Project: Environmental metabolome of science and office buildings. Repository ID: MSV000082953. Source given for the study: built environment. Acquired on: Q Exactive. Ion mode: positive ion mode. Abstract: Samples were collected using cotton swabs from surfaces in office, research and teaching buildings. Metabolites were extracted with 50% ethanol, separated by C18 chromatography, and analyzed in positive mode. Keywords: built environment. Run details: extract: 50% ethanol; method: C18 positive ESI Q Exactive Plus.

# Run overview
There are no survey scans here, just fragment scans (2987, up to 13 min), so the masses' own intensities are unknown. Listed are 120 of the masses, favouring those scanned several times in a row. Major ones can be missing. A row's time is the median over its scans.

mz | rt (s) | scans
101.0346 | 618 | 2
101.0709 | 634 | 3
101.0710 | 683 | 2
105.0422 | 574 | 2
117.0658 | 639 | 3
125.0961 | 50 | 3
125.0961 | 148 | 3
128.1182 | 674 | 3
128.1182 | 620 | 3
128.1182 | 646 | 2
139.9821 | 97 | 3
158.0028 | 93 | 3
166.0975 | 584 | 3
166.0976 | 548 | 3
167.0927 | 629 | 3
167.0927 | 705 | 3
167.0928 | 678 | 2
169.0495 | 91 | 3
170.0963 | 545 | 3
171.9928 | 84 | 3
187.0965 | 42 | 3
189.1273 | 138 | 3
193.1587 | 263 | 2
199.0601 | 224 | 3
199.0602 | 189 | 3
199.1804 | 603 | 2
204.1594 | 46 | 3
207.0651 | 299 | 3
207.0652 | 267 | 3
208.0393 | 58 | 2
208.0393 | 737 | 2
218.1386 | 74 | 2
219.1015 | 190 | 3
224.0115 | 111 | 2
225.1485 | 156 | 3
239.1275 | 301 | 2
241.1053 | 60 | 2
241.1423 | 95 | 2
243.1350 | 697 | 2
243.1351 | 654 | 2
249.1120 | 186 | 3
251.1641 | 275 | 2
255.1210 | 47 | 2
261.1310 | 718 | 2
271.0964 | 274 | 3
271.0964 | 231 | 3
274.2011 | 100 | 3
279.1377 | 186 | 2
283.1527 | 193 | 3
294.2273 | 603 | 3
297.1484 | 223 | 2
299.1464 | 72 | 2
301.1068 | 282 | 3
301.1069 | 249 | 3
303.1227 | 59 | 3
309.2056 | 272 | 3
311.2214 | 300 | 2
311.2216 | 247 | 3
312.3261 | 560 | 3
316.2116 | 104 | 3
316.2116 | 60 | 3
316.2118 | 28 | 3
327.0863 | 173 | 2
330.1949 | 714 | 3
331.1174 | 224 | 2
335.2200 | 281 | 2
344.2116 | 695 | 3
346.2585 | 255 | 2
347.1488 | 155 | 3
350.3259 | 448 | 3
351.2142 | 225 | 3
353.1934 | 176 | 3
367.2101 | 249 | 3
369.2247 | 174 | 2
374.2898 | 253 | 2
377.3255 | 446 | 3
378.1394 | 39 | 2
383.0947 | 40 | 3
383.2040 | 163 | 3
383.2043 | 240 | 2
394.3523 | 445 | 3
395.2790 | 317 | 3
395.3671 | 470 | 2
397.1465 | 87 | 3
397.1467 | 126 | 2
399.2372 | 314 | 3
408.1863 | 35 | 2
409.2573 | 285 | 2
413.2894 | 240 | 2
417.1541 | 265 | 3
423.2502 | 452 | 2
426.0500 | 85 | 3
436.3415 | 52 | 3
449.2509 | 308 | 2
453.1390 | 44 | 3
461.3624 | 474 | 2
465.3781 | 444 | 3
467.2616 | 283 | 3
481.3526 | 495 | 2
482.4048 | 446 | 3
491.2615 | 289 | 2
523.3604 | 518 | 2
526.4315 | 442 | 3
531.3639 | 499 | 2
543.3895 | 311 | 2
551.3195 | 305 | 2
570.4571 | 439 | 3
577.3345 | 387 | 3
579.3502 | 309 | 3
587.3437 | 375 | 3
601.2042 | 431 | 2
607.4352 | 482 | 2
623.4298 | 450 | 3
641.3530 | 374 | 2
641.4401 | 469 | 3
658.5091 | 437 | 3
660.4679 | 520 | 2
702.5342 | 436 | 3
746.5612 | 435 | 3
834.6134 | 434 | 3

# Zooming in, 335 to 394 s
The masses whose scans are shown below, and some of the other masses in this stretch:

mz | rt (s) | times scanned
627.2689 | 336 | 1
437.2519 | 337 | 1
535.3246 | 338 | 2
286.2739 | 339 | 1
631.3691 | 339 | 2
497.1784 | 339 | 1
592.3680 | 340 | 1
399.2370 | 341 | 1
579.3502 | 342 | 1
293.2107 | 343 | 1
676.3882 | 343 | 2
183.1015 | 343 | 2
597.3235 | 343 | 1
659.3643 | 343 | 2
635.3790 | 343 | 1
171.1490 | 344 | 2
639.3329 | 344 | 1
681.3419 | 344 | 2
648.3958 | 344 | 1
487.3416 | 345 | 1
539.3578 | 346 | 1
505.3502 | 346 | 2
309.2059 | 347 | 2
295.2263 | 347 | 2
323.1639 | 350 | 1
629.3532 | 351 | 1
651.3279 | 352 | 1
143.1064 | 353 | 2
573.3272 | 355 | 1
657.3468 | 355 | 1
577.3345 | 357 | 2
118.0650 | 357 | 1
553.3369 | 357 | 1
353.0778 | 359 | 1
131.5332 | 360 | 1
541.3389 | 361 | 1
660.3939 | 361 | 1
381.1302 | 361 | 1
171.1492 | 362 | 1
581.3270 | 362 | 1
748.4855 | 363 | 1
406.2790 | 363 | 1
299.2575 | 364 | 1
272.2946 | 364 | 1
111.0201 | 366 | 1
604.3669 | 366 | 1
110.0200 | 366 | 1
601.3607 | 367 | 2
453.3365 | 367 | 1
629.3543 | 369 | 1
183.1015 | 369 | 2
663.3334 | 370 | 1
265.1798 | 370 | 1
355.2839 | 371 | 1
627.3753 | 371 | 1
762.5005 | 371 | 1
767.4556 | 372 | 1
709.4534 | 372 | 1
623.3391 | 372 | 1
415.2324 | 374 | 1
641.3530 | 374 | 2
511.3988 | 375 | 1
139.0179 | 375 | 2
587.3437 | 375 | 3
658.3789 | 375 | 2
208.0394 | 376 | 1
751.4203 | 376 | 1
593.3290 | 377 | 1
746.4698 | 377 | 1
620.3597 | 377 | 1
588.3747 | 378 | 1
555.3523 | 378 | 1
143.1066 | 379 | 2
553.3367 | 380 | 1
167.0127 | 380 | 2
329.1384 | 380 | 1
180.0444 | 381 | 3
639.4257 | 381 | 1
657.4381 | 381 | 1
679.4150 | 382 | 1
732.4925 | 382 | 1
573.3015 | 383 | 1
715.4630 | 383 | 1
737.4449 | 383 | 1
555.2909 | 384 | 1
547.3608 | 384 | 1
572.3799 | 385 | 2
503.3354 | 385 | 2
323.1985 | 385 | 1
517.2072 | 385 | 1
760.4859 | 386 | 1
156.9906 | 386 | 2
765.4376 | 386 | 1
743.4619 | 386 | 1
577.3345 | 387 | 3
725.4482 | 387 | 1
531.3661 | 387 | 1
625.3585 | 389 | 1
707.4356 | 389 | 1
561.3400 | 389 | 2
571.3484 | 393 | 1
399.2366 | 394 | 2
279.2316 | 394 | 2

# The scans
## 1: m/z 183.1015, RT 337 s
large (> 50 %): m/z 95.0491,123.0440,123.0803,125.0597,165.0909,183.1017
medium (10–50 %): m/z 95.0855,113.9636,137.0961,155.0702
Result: Composition C10H15O3+; not identified further.
Peak formulas, by exact mass:
  183.1017: C10H15O3+ precursor
  165.0909: C10H13O2+ (H2O lost)
  155.0702: C8H11O3+ (C2H4 lost)
  137.0961: C9H13O+ (CH2O2 lost)
  125.0597: C7H9O2+ (C3H6O lost)
  123.0803: C8H11O+ (C2H4O2 lost)
  123.0440: C7H7O2+ (C3H8O lost)
  95.0855: C7H11+ (C3H4O3 lost)
  95.0491: C6H7O+ (C4H8O2 lost)

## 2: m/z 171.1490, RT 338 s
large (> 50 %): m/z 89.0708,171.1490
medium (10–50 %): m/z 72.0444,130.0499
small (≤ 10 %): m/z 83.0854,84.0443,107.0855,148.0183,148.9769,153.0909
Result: Likely formula C9H18N2O ([M+H]+, ion C9H19N2O+).
Possible structures for C9H18N2O [M+H]+ (probability):
  3-Cyclohexyl-1,1-dimethylurea, CN(C)C(=O)NC1CCCCC1, p=14%
  something else, p=86%
Peak formulas, by exact mass:
  171.1490: C9H19N2O+ precursor
  107.0855: C8H11+
  89.0708: C3H9N2O+ (C6H10 lost)
  84.0443: C4H6NO+ (C5H13N lost)
  83.0854: C6H11+ (C3H8N2O lost)
  72.0444: C3H6NO+ (C6H13N lost)

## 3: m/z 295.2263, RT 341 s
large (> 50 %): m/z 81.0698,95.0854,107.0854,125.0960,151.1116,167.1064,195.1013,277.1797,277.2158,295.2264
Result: Composition C18H31O3+; not identified further.
Peak formulas, by exact mass:
  295.2264: C18H31O3+ precursor
  277.2158: C18H29O2+ (H2O lost)
  195.1013: C11H15O3+
  167.1064: C10H15O2+
  151.1116: C10H15O+
  107.0854: C8H11+
  95.0854: C7H11+
  81.0698: C6H9+

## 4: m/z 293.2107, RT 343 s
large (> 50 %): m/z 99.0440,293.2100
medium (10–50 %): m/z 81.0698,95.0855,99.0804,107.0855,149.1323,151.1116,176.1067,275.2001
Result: Composition C18H29O3+; not identified further.
Peak formulas, by exact mass:
  293.2100: C18H29O3+ precursor
  275.2001: C18H27O2+ (H2O lost)
  151.1116: C10H15O+
  149.1323: C11H17+
  107.0855: C8H11+
  99.0804: C6H11O+
  99.0440: C5H7O2+
  95.0855: C7H11+
  81.0698: C6H9+

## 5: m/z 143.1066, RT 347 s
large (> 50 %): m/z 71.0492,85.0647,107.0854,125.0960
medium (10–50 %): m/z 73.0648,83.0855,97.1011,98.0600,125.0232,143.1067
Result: Composition C8H15O2+; not identified further.
Peak formulas, by exact mass:
  143.1067: C8H15O2+ precursor
  107.0854: C8H11+ (2 H2O lost)
  97.1011: C7H13+ (CH2O2 lost)
  85.0647: C5H9O+ (C3H6O lost)
  83.0855: C6H11+ (C2H4O2 lost)
  73.0648: C4H9O+ (C4H6O lost)
  71.0492: C4H7O+ (C4H8O lost)

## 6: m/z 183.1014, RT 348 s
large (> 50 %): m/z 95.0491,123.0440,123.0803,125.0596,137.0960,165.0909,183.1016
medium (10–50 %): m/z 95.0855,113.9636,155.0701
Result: Composition C10H15O3+; not identified further.
Peak formulas, by exact mass:
  183.1016: C10H15O3+ precursor
  165.0909: C10H13O2+ (H2O lost)
  155.0701: C8H11O3+ (C2H4 lost)
  137.0960: C9H13O+ (CH2O2 lost)
  125.0596: C7H9O2+ (C3H6O lost)
  123.0803: C8H11O+ (C2H4O2 lost)
  123.0440: C7H7O2+ (C3H8O lost)
  95.0855: C7H11+ (C3H4O3 lost)
  95.0491: C6H7O+ (C4H8O2 lost)

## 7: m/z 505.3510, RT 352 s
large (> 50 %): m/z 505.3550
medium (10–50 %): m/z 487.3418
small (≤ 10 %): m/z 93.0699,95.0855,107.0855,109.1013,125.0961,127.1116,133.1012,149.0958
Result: Composition C30H49O6+; not identified further. This ion alone may not settle the call.
Peak formulas, by exact mass:
  505.3550: C30H49O6+ precursor
  487.3418: C30H47O5+ (H2O lost)
  149.0958: C10H13O+
  133.1012: C10H13+
  127.1116: C8H15O+
  109.1013: C8H13+
  107.0855: C8H11+
  95.0855: C7H11+
  93.0699: C7H9+

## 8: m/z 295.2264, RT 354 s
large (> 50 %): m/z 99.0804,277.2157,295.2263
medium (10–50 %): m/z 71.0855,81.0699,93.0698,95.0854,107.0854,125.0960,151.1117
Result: Composition C18H31O3+; not identified further.
Peak formulas, by exact mass:
  295.2263: C18H31O3+ precursor
  277.2157: C18H29O2+ (H2O lost)
  151.1117: C10H15O+
  107.0854: C8H11+
  99.0804: C6H11O+
  95.0854: C7H11+
  93.0698: C7H9+
  81.0699: C6H9+
  71.0855: C5H11+

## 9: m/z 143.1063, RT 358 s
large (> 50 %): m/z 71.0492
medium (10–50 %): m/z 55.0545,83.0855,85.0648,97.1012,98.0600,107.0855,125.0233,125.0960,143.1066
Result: Composition C8H15O2+; not identified further.
Peak formulas, by exact mass:
  143.1066: C8H15O2+ precursor
  107.0855: C8H11+ (2 H2O lost)
  97.1012: C7H13+ (CH2O2 lost)
  85.0648: C5H9O+ (C3H6O lost)
  83.0855: C6H11+ (C2H4O2 lost)
  71.0492: C4H7O+ (C4H8O lost)
  55.0545: C4H7+ (C4H8O2 lost)

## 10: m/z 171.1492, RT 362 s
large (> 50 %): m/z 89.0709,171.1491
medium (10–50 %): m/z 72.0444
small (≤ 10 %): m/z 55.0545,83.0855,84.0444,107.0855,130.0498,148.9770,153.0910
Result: Likely formula C9H18N2O ([M+H]+, ion C9H19N2O+).
Possible structures for C9H18N2O [M+H]+ (probability):
  3-Cyclohexyl-1,1-dimethylurea, CN(C)C(=O)NC1CCCCC1, p=14%
  something else, p=86%
Peak formulas, by exact mass:
  171.1491: C9H19N2O+ precursor
  107.0855: C8H11+
  89.0709: C3H9N2O+ (C6H10 lost)
  84.0444: C4H6NO+ (C5H13N lost)
  83.0855: C6H11+ (C3H8N2O lost)
  72.0444: C3H6NO+ (C6H13N lost)
  55.0545: C4H7+

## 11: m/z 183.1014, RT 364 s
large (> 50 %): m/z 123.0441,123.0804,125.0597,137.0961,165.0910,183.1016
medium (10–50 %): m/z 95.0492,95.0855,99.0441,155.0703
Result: Composition C10H15O3+; not identified further.
Peak formulas, by exact mass:
  183.1016: C10H15O3+ precursor
  165.0910: C10H13O2+ (H2O lost)
  155.0703: C8H11O3+ (C2H4 lost)
  137.0961: C9H13O+ (CH2O2 lost)
  125.0597: C7H9O2+ (C3H6O lost)
  123.0804: C8H11O+ (C2H4O2 lost)
  123.0441: C7H7O2+ (C3H8O lost)
  99.0441: C5H7O2+ (C5H8O lost)
  95.0855: C7H11+ (C3H4O3 lost)
  95.0492: C6H7O+ (C4H8O2 lost)

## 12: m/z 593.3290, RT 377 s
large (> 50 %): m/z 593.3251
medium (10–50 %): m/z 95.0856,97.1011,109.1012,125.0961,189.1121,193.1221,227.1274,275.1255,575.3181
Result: Ranked ion formulas (unconfirmed): C30H50NaO10+, score 0.57; C25H54O13P+, score 0.11. Top candidate: [M+Na]+ of C30H50O10. If C30H50NaO10+: peaks explained: 575.3181 C30H48NaO9+, 275.1255 C14H20NaO4+, 227.1274 C12H19O4+, 193.1221 C12H17O2+, 189.1121 C9H17O4+, 109.1012 C8H13+, 97.1011 C7H13+, 95.0856 C7H11+. Losses from the precursor: H2O to 575.3181.

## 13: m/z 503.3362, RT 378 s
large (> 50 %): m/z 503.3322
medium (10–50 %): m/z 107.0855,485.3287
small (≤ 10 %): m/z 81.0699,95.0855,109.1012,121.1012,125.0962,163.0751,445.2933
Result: Fragments with one fitting formula: 109.1012 C8H13+, 107.0855 C8H11+, 95.0855 C7H11+, 81.0699 C6H9+.

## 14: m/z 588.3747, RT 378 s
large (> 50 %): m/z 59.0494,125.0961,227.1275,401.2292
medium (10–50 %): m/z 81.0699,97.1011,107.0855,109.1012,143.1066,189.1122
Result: Likely formula C30H50O10 ([M+NH4]+, ion C30H54NO10+). This scan alone may not settle the call.
Peak formulas, by exact mass:
  227.1275: C12H19O4+
  189.1122: C9H17O4+
  143.1066: C8H15O2+
  109.1012: C8H13+
  107.0855: C8H11+
  97.1011: C7H13+
  81.0699: C6H9+
  59.0494: C3H7O+

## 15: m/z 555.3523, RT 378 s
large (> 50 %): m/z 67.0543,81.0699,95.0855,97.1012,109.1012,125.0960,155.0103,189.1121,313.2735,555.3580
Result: Fragments with one fitting formula: 109.1012 C8H13+, 97.1012 C7H13+, 95.0855 C7H11+, 81.0699 C6H9+, 67.0543 C5H7+.

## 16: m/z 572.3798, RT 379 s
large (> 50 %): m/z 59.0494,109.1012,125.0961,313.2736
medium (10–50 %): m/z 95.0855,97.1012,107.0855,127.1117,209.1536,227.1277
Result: Tentative composition C30H54NO9+. This ion alone may not settle the call.
Peak formulas, by exact mass:
  313.2736: C19H37O3+
  227.1277: C12H19O4+
  209.1536: C13H21O2+
  127.1117: C8H15O+
  109.1012: C8H13+
  107.0855: C8H11+
  97.1012: C7H13+
  95.0855: C7H11+
  59.0494: C3H7O+

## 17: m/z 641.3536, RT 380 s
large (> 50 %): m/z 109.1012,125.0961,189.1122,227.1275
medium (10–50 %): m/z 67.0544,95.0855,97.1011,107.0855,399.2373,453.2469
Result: Tentative composition C33H53O12+.
Peak formulas, by exact mass:
  453.2469: C24H37O8+
  399.2373: C21H35O7+
  227.1275: C12H19O4+
  189.1122: C9H17O4+
  109.1012: C8H13+
  107.0855: C8H11+
  97.1011: C7H13+
  95.0855: C7H11+
  67.0544: C5H7+

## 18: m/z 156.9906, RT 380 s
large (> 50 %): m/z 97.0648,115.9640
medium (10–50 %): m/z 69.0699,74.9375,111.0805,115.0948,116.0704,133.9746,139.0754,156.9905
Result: Unassigned.

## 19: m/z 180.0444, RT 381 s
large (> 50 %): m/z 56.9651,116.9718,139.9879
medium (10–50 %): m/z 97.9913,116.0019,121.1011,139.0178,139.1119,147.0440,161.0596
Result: Not annotated.

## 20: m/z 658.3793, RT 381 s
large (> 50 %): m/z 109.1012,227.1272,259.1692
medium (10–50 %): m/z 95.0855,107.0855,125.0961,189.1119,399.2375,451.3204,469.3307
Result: Ranked ion formulas (unconfirmed): C33H56NO12+, score 0.78. Top candidate: [M+NH4]+ of C33H52O12. If C33H56NO12+: peaks explained: 469.3307 C30H45O4+, 451.3204 C30H43O3+, 399.2375 C21H35O7+, 259.1692 C17H23O2+, 227.1272 C12H19O4+, 189.1119 C9H17O4+, 109.1012 C8H13+, 107.0855 C8H11+, 95.0855 C7H11+.

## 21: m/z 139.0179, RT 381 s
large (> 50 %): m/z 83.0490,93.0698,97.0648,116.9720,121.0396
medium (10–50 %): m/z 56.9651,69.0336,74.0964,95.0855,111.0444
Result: No annotation.

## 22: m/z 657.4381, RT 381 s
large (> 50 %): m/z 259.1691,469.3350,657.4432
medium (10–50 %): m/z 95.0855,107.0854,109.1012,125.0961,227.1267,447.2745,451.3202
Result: Fragments with one fitting formula: 109.1012 C8H13+, 107.0854 C8H11+, 95.0855 C7H11+.

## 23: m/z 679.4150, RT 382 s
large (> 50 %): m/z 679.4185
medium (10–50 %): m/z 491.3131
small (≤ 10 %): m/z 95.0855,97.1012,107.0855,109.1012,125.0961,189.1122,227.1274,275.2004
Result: Fragments with one fitting formula: 109.1012 C8H13+, 107.0855 C8H11+, 97.1012 C7H13+, 95.0855 C7H11+.

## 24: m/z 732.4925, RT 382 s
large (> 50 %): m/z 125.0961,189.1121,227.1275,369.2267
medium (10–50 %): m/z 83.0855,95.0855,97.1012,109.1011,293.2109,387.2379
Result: Fragments with one fitting formula: 109.1011 C8H13+, 97.1012 C7H13+, 95.0855 C7H11+, 83.0855 C6H11+.

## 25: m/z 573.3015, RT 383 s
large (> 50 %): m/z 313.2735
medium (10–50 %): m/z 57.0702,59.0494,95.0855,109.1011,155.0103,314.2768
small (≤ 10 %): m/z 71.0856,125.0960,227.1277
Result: A weak lead: LPI 16:0, C25H49O12P, [M+H]+. This scan alone may not settle the call.
Peak formulas, by exact mass:
  313.2735: C19H37O3+
  227.1277: C12H19O4+
  155.0103: C3H8O5P+
  109.1011: C8H13+
  95.0855: C7H11+
  71.0856: C5H11+
  59.0494: C3H7O+
  57.0702: C4H9+

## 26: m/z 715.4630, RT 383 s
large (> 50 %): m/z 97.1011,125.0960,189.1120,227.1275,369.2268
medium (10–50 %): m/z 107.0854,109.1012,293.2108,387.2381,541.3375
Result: Ranked ion formulas (unconfirmed): C38H67O12+, score 0.67. Top candidate: [M+H]+ of C38H66O12. If C38H67O12+: fragments: 541.3375 C29H49O9+, 387.2381 C20H35O7+, 369.2268 C20H33O6+, 293.2108 C18H29O3+, 227.1275 C12H19O4+, 189.1120 C9H17O4+, 109.1012 C8H13+, 107.0854 C8H11+, 97.1011 C7H13+.

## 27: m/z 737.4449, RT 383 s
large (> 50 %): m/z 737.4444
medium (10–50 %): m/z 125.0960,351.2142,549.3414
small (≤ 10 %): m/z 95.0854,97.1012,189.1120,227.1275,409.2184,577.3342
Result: Ranked ion formulas (unconfirmed): C38H66NaO12+, score 0.24. Fragments with one fitting formula: 97.1012 C7H13+, 95.0854 C7H11+.

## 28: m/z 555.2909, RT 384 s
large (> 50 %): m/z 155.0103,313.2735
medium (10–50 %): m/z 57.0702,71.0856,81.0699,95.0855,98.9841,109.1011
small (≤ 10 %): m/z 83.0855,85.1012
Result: Elutes with scan 25, and together they fit one molecule, C25H49O12P, as [M+H]+ there and [M+H-H2O]+ here. Probably LPI 16:0, C25H49O12P, as [M+H-H2O]+.
Peak formulas, by exact mass:
  313.2735: C19H37O3+
  155.0103: C3H8O5P+
  109.1011: C8H13+
  98.9841: H4O4P+
  95.0855: C7H11+
  85.1012: C6H13+
  83.0855: C6H11+
  81.0699: C6H9+
  71.0856: C5H11+
  57.0702: C4H9+

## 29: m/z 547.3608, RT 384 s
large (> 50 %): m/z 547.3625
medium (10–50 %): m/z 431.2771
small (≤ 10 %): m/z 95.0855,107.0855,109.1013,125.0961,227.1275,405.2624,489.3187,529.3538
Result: Likely formula C30H52O7 ([M+Na]+, ion C30H52NaO7+). Likely class: Prenol lipids.
Peak formulas, by exact mass:
  547.3625: C30H52NaO7+ precursor
  489.3187: C27H46NaO6+ (C3H6O lost)
  431.2771: C24H40NaO5+
  405.2624: C24H37O5+
  227.1275: C12H19O4+
  109.1013: C8H13+
  107.0855: C8H11+
  95.0855: C7H11+

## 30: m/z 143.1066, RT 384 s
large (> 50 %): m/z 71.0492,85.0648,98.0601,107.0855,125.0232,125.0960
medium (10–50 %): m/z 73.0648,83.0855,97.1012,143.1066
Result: Losses from the precursor: 2 H2O to 107.0855, CH2O2 to 97.1012, C2H4O2 to 83.0855. Fragments with one fitting formula: 98.0601 C5H8NO+, 97.1012 C7H13+, 85.0648 C5H9O+, 83.0855 C6H11+, 73.0648 C4H9O+, 71.0492 C4H7O+.

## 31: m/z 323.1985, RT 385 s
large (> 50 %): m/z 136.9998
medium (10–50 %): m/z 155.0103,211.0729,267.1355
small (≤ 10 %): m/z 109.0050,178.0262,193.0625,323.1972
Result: Likely butyl 3-dibutoxyphosphorylpropanoate, CCCCOC(=O)CCP(=O)(OCCCC)OCCCC (C15H31O5P, [M+H]+). Likely class: Organic phosphonic acids and derivatives.
Possible structures for C15H31O5P [M+H]+ (probability):
  butyl 3-dibutoxyphosphorylpropanoate, CCCCOC(=O)CCP(=O)(OCCCC)OCCCC, p=72%
  something else, p=28%
Peak formulas, by exact mass:
  323.1972: C15H32O5P+ precursor
  267.1355: C11H24O5P+ (C4H8 lost)
  211.0729: C7H16O5P+
  193.0625: C7H14O4P+
  155.0103: C3H8O5P+
  136.9998: C3H6O4P+

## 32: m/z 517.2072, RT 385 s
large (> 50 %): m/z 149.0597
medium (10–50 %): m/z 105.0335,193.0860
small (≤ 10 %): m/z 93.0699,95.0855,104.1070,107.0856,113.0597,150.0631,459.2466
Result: Tentative composition C27H33O10+.
Possible structures for C27H32O10 [M+H]+ (probability):
  O=C(CCCC(=O)OCCOCCOC(=O)c1ccccc1)OCCOCCOC(=O)c1ccccc1 (in silico), p=11%
  something else, p=89%
Peak formulas, by exact mass:
  193.0860: C11H13O3+
  149.0597: C9H9O2+
  113.0597: C6H9O2+
  105.0335: C7H5O+

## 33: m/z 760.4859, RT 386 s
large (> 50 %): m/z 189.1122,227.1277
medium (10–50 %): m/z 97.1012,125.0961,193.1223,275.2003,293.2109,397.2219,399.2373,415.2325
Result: Likely formula C39H66O13 ([M+NH4]+, ion C39H70NO13+).
Peak formulas, by exact mass:
  415.2325: C21H35O8+
  399.2373: C21H35O7+
  397.2219: C21H33O7+
  293.2109: C18H29O3+
  275.2003: C18H27O2+
  227.1277: C12H19O4+
  193.1223: C12H17O2+
  189.1122: C9H17O4+
  97.1012: C7H13+

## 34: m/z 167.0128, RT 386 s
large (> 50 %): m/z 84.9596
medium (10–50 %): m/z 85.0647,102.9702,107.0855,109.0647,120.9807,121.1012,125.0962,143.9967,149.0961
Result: Reads as calcium adduct ion (CaC5H7N2O2+).

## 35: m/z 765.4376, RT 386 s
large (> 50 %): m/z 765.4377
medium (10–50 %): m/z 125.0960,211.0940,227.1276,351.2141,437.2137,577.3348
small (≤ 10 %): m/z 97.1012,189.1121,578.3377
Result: Likely formula C39H66O13 ([M+Na]+, ion C39H66NaO13+).
Peak formulas, by exact mass:
  765.4377: C39H66NaO13+ precursor
  577.3348: C30H50NaO9+
  437.2137: C21H34NaO8+
  351.2141: C18H32NaO5+
  227.1276: C12H19O4+
  211.0940: C9H16NaO4+
  189.1121: C9H17O4+
  97.1012: C7H13+

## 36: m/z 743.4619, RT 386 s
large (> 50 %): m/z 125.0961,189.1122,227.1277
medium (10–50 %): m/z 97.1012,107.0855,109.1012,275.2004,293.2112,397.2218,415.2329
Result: Comes out with scan 33, and together they fit one molecule, C39H66O13, as [M+NH4]+ there and [M+H]+ here. Without that clue: Ranked ion formulas (unconfirmed): C41H69NaO8P+, score 0.47. Fragments with one fitting formula: 109.1012 C8H13+, 107.0855 C8H11+, 97.1012 C7H13+.

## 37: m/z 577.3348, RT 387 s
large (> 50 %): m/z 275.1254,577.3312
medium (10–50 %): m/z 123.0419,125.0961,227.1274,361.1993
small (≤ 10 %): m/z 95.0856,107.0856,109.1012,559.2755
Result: Tentative composition C30H50NaO9+. This scan alone may not settle the call.
Peak formulas, by exact mass:
  577.3312: C30H50NaO9+ precursor
  361.1993: C19H30NaO5+
  275.1254: C14H20NaO4+
  227.1274: C12H19O4+
  123.0419: C5H8NaO2+
  109.1012: C8H13+
  107.0856: C8H11+
  95.0856: C7H11+

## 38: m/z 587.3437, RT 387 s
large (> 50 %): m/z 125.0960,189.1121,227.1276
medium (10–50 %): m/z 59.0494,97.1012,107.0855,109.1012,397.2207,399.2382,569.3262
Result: Ranked ion formulas (unconfirmed): C31H47N4O7+, score 0.55; C30H51O11+, score 0.12. Top candidate: [M+H]+ of C31H46N4O7. If C31H47N4O7+: peaks explained: 227.1276 C12H19O4+, 189.1121 C9H17O4+, 109.1012 C8H13+, 107.0855 C8H11+, 97.1012 C7H13+, 59.0494 C3H7O+.

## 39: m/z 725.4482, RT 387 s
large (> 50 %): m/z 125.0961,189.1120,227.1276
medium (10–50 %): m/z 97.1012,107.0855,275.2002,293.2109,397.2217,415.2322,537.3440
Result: Elutes with scan 33, and together they fit one molecule, C39H66O13, as [M+NH4]+ there and [M+H-H2O]+ here. Without that clue: Ranked ion formulas (unconfirmed): C39H65O12+, score 0.54; C40H61N4O8+, score 0.16. Top candidate: [M+H]+ of C39H64O12. If C39H65O12+: assigned product ions: 415.2322 C21H35O8+, 397.2217 C21H33O7+, 293.2109 C18H29O3+, 275.2002 C18H27O2+, 227.1276 C12H19O4+, 189.1120 C9H17O4+, 107.0855 C8H11+, 97.1012 C7H13+.

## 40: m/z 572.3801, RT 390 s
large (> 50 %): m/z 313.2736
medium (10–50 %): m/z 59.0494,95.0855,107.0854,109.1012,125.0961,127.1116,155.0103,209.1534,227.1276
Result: Tentative composition C30H54NO9+. This ion alone may not settle the call.
Peak formulas, by exact mass:
  313.2736: C19H37O3+
  227.1276: C12H19O4+
  209.1534: C13H21O2+
  127.1116: C8H15O+
  109.1012: C8H13+
  107.0854: C8H11+
  95.0855: C7H11+
  59.0494: C3H7O+

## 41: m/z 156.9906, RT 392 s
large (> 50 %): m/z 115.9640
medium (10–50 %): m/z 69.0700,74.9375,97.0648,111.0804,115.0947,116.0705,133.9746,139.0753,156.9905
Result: No annotation.

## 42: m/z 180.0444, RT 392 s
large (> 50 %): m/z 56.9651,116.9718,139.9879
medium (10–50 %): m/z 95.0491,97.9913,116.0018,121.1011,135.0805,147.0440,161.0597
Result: Not annotated.

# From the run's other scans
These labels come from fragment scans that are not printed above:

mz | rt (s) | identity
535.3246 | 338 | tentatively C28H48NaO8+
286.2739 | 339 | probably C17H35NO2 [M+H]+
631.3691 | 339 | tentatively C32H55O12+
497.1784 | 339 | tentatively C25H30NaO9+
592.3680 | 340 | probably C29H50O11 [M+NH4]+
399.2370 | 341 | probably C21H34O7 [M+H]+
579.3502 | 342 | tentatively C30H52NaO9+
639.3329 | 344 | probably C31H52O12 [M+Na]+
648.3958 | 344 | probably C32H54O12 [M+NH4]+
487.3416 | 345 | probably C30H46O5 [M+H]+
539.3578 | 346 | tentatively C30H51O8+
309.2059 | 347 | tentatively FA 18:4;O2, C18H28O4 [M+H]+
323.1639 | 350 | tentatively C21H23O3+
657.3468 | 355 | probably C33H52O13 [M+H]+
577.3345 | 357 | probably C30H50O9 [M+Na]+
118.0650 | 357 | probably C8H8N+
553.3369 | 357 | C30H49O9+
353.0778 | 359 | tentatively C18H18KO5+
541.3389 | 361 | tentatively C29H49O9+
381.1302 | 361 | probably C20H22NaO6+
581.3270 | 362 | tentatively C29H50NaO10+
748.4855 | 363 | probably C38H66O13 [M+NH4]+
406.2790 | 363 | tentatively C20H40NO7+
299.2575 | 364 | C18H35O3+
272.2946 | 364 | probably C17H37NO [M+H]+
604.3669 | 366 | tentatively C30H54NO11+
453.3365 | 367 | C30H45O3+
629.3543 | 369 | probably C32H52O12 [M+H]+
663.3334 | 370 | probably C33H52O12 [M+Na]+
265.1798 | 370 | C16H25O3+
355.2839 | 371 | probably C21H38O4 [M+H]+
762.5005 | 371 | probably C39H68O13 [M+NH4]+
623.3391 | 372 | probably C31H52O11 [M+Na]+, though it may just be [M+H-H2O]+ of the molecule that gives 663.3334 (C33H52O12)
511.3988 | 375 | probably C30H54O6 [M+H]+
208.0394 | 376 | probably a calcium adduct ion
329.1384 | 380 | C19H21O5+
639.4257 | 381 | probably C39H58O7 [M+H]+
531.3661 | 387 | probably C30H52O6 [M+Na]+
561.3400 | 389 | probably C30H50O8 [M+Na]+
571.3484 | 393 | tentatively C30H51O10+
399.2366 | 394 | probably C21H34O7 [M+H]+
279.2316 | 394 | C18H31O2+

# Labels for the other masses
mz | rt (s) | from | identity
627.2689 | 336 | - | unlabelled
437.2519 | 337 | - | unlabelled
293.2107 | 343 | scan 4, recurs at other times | C18H29O3+ (perhaps background, or a peak's tail)
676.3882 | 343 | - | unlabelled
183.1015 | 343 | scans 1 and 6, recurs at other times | C10H15O3+ (perhaps background, or a peak's tail)
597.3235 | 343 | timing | probably [M+Na]+ of the molecule that gives 592.3680 (C29H50O11)
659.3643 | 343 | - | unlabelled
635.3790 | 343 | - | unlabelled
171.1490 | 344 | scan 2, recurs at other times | probably C9H18N2O [M+H]+ (perhaps background, or a peak's tail)
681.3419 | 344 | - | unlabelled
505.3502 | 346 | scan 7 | probably C30H49O6+
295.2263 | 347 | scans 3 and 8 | C18H31O3+
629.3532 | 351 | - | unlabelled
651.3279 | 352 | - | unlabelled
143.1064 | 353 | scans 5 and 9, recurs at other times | C8H15O2+ (perhaps background, or a peak's tail)
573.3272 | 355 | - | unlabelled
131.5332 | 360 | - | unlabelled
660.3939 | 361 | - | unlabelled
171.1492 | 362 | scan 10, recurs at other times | probably C9H18N2O [M+H]+ (perhaps background, or a peak's tail)
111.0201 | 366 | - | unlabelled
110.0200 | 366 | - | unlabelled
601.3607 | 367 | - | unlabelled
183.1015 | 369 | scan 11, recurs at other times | C10H15O3+ (perhaps background, or a peak's tail)
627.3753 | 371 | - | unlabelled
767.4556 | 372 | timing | probably [M+Na]+ of the molecule that gives 762.5005 (C39H68O13)
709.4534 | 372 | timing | probably [M+H-2H2O]+ of the molecule that gives 762.5005 (C39H68O13)
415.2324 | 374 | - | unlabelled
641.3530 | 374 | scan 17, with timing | probably [M+H]+ of the molecule that gives 663.3334 (C33H52O12)
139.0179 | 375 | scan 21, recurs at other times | unlabelled (perhaps background, or a peak's tail)
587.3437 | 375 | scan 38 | unlabelled
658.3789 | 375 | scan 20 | unlabelled
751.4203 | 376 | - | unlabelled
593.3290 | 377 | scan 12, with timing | probably [M+Na]+ of the molecule that gives 588.3747 (C30H50O10)
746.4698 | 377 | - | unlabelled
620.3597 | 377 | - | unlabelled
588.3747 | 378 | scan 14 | probably C30H50O10 [M+NH4]+
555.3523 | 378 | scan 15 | unlabelled
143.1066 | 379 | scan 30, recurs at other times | unlabelled (perhaps background, or a peak's tail)
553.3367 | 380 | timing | probably [M+H-H2O]+ of the molecule that gives 588.3747 (C30H50O10)
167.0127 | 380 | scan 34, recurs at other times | probably a calcium adduct ion (perhaps background, or a peak's tail)
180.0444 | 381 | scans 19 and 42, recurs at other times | unlabelled (perhaps background, or a peak's tail)
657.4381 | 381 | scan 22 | unlabelled
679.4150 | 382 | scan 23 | unlabelled
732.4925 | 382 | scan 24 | unlabelled
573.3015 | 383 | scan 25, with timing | probably [M+H]+ of the molecule that gives 555.2909 (likely LPI 16:0)
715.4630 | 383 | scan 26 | unlabelled
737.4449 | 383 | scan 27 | unlabelled
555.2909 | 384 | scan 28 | likely LPI 16:0, C25H49O12P [M+H-H2O]+
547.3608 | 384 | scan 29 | probably C30H52O7 [M+Na]+
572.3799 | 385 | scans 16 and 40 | tentatively C30H54NO9+
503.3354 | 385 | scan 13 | unlabelled
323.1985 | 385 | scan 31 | likely butyl 3-dibutoxyphosphorylpropanoate, C15H31O5P [M+H]+, usually a lab contaminant
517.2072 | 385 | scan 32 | tentatively C27H33O10+
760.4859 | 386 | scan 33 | probably C39H66O13 [M+NH4]+
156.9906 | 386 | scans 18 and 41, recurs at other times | unlabelled (perhaps background, or a peak's tail)
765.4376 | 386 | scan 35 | probably C39H66O13 [M+Na]+
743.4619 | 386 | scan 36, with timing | probably [M+H]+ of the molecule that gives 760.4859 (C39H66O13)
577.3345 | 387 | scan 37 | tentatively C30H50NaO9+
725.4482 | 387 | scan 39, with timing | probably [M+H-H2O]+ of the molecule that gives 760.4859 (C39H66O13)
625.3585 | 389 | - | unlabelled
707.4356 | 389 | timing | probably [M+H-2H2O]+ of the molecule that gives 760.4859 (C39H66O13)

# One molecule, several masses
- At 340 s, 2 masses probably come from one molecule, C29H50O11: 592.3680 [M+NH4]+ and 597.3235 [M+Na]+.
- At 370 s, 2 masses probably come from one molecule, C33H52O12: 663.3334 [M+Na]+ and 641.3530 [M+H]+.
- At 371 s, 3 masses probably come from one molecule, C39H68O13: 762.5005 [M+NH4]+, 767.4556 [M+Na]+ and 709.4534 [M+H-2H2O]+.
- At 378 s, 3 masses probably come from one molecule, C30H50O10: 588.3747 [M+NH4]+, 593.3290 [M+Na]+ and 553.3367 [M+H-H2O]+.
- At 384 s, 2 masses probably come from one molecule, likely LPI 16:0 (C25H49O12P): 555.2909 [M+H-H2O]+ and 573.3015 [M+H]+.
- At 386 s, 4 masses probably come from one molecule, C39H66O13: 760.4859 [M+NH4]+, 743.4619 [M+H]+, 725.4482 [M+H-H2O]+ and 707.4356 [M+H-2H2O]+.